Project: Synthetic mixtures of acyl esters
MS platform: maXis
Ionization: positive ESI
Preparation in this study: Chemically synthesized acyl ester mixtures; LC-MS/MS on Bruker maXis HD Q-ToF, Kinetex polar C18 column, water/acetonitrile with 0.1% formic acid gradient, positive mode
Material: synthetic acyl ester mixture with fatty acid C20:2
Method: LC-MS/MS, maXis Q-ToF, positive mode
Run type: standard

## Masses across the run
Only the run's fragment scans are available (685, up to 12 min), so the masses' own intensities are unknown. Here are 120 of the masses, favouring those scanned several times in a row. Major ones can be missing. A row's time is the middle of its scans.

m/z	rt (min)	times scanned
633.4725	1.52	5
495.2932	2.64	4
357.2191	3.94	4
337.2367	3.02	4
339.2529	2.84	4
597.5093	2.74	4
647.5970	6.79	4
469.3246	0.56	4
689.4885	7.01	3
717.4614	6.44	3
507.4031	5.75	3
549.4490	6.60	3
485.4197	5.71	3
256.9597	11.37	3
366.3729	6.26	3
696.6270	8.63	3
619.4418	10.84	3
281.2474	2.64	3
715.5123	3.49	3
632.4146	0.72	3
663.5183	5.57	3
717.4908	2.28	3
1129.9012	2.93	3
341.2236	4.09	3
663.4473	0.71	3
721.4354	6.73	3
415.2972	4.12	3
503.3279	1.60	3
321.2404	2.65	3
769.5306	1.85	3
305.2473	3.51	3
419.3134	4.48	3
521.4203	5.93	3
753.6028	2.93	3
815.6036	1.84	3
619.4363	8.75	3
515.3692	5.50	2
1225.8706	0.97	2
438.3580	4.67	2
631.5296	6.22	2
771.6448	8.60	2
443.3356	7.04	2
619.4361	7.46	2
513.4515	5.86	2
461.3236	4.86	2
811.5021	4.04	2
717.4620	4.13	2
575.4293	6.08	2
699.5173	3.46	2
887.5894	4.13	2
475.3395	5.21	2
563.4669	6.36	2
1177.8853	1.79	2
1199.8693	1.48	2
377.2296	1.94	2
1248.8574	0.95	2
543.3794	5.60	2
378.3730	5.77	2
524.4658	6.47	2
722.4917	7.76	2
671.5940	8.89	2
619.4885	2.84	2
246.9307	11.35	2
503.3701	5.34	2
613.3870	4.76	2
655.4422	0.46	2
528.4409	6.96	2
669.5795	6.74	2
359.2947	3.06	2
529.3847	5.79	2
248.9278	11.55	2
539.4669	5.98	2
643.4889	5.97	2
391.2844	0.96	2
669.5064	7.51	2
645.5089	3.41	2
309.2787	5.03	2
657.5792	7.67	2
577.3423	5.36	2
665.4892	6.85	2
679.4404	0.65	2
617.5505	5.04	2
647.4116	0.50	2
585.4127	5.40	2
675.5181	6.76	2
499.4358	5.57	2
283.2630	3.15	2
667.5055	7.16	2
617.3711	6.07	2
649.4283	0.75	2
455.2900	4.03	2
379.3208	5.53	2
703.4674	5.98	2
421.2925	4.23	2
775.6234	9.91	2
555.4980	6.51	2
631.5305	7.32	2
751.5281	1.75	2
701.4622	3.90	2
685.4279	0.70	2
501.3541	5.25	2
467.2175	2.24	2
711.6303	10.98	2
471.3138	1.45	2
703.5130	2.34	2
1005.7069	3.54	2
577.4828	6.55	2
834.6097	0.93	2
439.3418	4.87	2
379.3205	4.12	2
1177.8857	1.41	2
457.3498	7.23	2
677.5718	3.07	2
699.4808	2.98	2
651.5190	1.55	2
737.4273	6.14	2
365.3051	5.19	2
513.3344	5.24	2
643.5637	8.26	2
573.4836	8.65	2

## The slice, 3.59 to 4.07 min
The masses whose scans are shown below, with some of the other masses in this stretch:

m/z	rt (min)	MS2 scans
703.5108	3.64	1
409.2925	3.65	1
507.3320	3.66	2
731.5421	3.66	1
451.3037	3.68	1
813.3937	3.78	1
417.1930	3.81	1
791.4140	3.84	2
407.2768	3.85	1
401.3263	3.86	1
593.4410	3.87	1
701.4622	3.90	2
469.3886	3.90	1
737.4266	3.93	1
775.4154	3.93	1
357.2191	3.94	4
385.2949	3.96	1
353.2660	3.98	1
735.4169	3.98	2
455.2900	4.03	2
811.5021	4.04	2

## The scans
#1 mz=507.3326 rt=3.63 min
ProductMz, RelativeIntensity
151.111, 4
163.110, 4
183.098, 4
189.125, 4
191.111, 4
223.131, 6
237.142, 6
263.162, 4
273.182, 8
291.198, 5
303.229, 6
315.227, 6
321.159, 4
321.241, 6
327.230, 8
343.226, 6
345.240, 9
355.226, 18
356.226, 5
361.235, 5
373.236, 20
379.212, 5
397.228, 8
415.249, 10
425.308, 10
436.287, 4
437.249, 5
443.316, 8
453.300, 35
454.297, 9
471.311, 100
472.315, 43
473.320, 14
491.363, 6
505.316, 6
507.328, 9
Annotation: Ion formula probably C29H47O7+. Confidence 0.66.
Peaks: 507.328: precursor; 471.311: C29H43O5+ (2 H2O lost); 453.300: C29H41O4+ (3 H2O lost); 443.316: C28H43O4+ (CH2O2 + H2O lost); 379.212: C21H31O6+; 373.236: C23H33O4+; 361.235: C22H33O4+; 345.240: C22H33O3+; 343.226: C22H31O3+; 321.241: C20H33O3+; 151.111: C10H15O+

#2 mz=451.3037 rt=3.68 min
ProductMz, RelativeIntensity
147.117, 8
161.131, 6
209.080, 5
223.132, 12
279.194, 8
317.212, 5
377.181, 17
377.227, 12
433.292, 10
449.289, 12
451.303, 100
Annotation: Ion formula probably C24H44NaO6+. Confidence 0.51.
Peaks: 451.303: precursor; 433.292: C24H42NaO5+ (H2O lost); 377.227: C20H34NaO5+ (C4H10O lost); 279.194: C17H27O3+; 223.132: C13H19O3+; 209.080: C11H13O4+; 147.117: C11H15+

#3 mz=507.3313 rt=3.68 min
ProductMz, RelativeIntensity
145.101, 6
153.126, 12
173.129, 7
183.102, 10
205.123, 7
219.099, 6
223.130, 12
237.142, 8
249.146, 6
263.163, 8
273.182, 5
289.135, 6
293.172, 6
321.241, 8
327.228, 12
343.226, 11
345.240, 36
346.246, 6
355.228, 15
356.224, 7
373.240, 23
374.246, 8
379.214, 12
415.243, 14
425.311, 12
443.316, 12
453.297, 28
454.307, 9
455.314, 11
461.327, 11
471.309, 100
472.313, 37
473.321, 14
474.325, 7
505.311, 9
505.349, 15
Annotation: Ion formula probably C29H47O7+. Confidence 0.66.
Peaks: 471.309: C29H43O5+ (2 H2O lost); 461.327: C28H45O5+ (CH2O2 lost); 453.297: C29H41O4+ (3 H2O lost); 443.316: C28H43O4+ (CH2O2 + H2O lost); 345.240: C22H33O3+; 343.226: C22H31O3+; 321.241: C20H33O3+; 263.163: C16H23O3+; 205.123: C13H17O2+; 183.102: C10H15O3+; 153.126: C10H17O+; 145.101: C11H13+

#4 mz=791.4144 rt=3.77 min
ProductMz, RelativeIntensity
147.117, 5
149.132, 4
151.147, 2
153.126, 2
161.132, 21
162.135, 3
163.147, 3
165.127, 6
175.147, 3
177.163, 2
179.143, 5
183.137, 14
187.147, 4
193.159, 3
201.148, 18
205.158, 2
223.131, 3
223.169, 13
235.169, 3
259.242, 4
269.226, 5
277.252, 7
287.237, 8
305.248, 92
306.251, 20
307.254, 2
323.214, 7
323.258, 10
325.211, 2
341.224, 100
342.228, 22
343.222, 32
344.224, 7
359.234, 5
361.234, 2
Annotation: Fragments with one fitting formula: 165.127 C11H17O+, 147.117 C11H15+.

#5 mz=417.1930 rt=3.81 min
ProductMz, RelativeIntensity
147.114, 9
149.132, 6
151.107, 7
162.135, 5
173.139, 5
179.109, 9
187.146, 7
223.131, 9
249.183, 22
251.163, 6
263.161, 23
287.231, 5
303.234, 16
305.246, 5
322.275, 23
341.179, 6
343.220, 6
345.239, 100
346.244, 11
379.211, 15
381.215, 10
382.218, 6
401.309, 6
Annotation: Fragments with one fitting formula: 151.107 C5H15N2O3+.

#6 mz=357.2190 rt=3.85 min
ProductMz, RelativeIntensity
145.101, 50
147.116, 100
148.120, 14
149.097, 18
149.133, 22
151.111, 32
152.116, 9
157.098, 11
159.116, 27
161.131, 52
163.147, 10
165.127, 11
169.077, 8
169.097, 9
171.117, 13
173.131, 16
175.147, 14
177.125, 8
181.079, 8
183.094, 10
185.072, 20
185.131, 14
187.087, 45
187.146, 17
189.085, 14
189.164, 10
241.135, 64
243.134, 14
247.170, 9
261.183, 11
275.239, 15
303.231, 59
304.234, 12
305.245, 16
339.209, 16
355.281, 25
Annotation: Fragments with one fitting formula: 171.117 C13H15+, 159.116 C12H15+, 151.111 C10H15O+, 147.116 C11H15+, 145.101 C11H13+.

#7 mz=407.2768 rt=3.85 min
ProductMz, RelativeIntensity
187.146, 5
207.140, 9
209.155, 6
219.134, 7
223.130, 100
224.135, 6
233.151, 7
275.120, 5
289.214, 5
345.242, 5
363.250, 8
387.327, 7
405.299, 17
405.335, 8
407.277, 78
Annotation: Ion formula probably C22H40NaO5+. Confidence 0.76.
Peaks: 407.277: precursor; 363.250: C20H36NaO4+ (C2H4O lost); 289.214: C17H30NaO2+; 233.151: C13H22NaO2+; 223.130: C11H20NaO3+

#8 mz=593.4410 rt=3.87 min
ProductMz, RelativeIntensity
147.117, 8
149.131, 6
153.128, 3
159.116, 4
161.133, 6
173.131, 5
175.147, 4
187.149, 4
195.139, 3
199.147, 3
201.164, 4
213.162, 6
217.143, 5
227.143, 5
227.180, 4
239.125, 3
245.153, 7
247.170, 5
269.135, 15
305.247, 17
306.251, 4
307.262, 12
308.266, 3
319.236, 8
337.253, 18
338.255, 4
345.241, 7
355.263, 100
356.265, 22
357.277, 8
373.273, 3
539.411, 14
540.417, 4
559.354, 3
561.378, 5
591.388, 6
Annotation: Ion C35H61O7+, likely [M+H]+ of C35H60O7; structure open. Much of the strong signal is not assigned to this ion.

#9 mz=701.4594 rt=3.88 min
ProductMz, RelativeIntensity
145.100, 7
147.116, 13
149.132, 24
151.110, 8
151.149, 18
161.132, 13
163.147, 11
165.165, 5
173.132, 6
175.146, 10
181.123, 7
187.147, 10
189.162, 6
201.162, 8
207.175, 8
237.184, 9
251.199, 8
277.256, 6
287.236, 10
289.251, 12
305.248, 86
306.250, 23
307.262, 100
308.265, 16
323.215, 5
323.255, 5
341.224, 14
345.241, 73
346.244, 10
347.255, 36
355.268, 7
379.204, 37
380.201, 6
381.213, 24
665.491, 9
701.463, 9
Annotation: Fragments with one fitting formula: 173.132 C13H17+.

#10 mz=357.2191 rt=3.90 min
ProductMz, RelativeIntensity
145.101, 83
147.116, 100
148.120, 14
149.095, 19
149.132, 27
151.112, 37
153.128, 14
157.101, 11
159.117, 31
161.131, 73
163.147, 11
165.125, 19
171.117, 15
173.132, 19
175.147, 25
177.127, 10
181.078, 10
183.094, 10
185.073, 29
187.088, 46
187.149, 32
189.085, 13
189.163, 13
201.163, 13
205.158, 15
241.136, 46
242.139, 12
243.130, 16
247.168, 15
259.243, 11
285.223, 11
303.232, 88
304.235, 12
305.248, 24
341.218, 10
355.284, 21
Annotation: Precursor loses H3PO4 to 259.243. Fragments with one fitting formula: 173.132 C13H17+, 171.117 C13H15+, 159.117 C12H15+, 157.101 C12H13+, 151.112 C10H15O+, 145.101 C11H13+.

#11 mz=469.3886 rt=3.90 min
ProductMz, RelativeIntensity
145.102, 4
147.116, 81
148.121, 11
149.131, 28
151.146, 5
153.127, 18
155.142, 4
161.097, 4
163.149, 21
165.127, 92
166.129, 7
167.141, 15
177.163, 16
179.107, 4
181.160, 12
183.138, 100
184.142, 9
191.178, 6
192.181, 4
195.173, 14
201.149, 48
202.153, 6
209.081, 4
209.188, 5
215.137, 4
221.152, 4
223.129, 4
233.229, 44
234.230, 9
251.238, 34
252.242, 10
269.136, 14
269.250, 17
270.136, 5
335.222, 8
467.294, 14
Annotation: Ion C28H53O5+, likely [M+H]+ of C28H52O5; structure open. Confidence 0.88.
Peaks: 201.149: C11H21O3+; 183.138: C11H19O2+; 177.163: C13H21+; 165.127: C11H17O+; 153.127: C10H17O+; 147.116: C11H15+

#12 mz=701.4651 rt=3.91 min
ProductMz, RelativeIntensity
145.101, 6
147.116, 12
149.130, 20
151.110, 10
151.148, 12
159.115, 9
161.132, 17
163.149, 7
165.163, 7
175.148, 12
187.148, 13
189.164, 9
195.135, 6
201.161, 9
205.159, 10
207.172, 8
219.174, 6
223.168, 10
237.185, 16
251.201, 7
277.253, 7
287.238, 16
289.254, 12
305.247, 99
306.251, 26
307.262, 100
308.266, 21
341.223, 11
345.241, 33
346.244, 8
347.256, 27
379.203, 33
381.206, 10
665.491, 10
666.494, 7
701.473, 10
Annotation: Fragments with one fitting formula: 165.163 C12H21+, 151.148 C11H19+, 147.116 C11H15+, 145.101 C11H13+.

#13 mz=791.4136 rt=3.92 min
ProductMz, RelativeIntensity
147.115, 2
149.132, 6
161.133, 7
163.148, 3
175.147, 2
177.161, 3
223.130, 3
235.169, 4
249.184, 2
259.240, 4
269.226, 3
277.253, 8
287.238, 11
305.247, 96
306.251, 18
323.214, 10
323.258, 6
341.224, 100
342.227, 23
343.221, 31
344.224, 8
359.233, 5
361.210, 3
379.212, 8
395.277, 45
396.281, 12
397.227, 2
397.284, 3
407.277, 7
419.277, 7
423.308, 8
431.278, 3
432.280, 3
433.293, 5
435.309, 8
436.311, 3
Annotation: Not annotated.

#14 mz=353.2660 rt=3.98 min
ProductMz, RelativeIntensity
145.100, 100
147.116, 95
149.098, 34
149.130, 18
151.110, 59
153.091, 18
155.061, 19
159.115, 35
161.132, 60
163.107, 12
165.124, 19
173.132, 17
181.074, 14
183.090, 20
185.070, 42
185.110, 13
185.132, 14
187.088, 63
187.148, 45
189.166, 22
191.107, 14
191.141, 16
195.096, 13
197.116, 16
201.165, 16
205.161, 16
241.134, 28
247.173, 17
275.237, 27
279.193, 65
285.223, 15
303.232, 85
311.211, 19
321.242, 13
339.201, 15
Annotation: Fragments with one fitting formula: 147.116 C11H15+.

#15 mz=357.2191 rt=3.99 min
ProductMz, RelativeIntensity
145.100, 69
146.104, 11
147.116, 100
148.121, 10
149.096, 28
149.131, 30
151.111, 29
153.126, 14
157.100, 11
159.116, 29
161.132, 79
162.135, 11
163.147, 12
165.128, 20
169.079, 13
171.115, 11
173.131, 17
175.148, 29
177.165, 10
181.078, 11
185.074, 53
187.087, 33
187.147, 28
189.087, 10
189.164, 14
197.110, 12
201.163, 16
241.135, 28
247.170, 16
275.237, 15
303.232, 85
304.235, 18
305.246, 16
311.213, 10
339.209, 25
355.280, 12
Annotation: Precursor loses H2O to 339.209, CH2O2 to 311.213. Fragments with one fitting formula: 159.116 C12H15+, 157.100 C12H13+, 149.096 C10H13O+, 147.116 C11H15+.

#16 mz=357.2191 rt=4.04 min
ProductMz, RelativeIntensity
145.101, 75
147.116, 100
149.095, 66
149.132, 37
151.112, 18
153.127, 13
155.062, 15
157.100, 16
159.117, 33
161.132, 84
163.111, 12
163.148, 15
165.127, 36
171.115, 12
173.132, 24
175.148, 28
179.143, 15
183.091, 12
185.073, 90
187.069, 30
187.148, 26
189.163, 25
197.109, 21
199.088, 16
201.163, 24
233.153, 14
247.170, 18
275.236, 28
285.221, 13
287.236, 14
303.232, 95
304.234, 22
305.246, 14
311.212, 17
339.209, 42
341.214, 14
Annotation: Precursor loses H2O to 339.209, CH2O2 to 311.212. Fragments with one fitting formula: 173.132 C13H17+, 163.111 C11H15O+, 159.117 C12H15+, 157.100 C12H13+, 151.112 C10H15O+, 147.116 C11H15+, 145.101 C11H13+.

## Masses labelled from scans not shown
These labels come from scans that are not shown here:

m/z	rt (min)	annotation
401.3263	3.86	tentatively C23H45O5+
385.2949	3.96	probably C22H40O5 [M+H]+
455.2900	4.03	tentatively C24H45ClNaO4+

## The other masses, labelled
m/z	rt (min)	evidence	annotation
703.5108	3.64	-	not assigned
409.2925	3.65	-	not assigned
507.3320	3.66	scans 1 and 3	tentatively C29H47O7+
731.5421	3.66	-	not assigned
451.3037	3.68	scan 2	tentatively C24H44NaO6+
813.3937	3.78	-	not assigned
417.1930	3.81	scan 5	not assigned
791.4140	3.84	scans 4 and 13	not assigned
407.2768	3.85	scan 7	tentatively C22H40NaO5+
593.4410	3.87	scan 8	probably C35H60O7 [M+H]+ (the spectrum may be mixed)
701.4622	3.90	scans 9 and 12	not assigned
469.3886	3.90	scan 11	probably C28H52O5 [M+H]+
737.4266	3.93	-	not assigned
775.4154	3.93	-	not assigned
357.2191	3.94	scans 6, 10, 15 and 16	not assigned
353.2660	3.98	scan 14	not assigned
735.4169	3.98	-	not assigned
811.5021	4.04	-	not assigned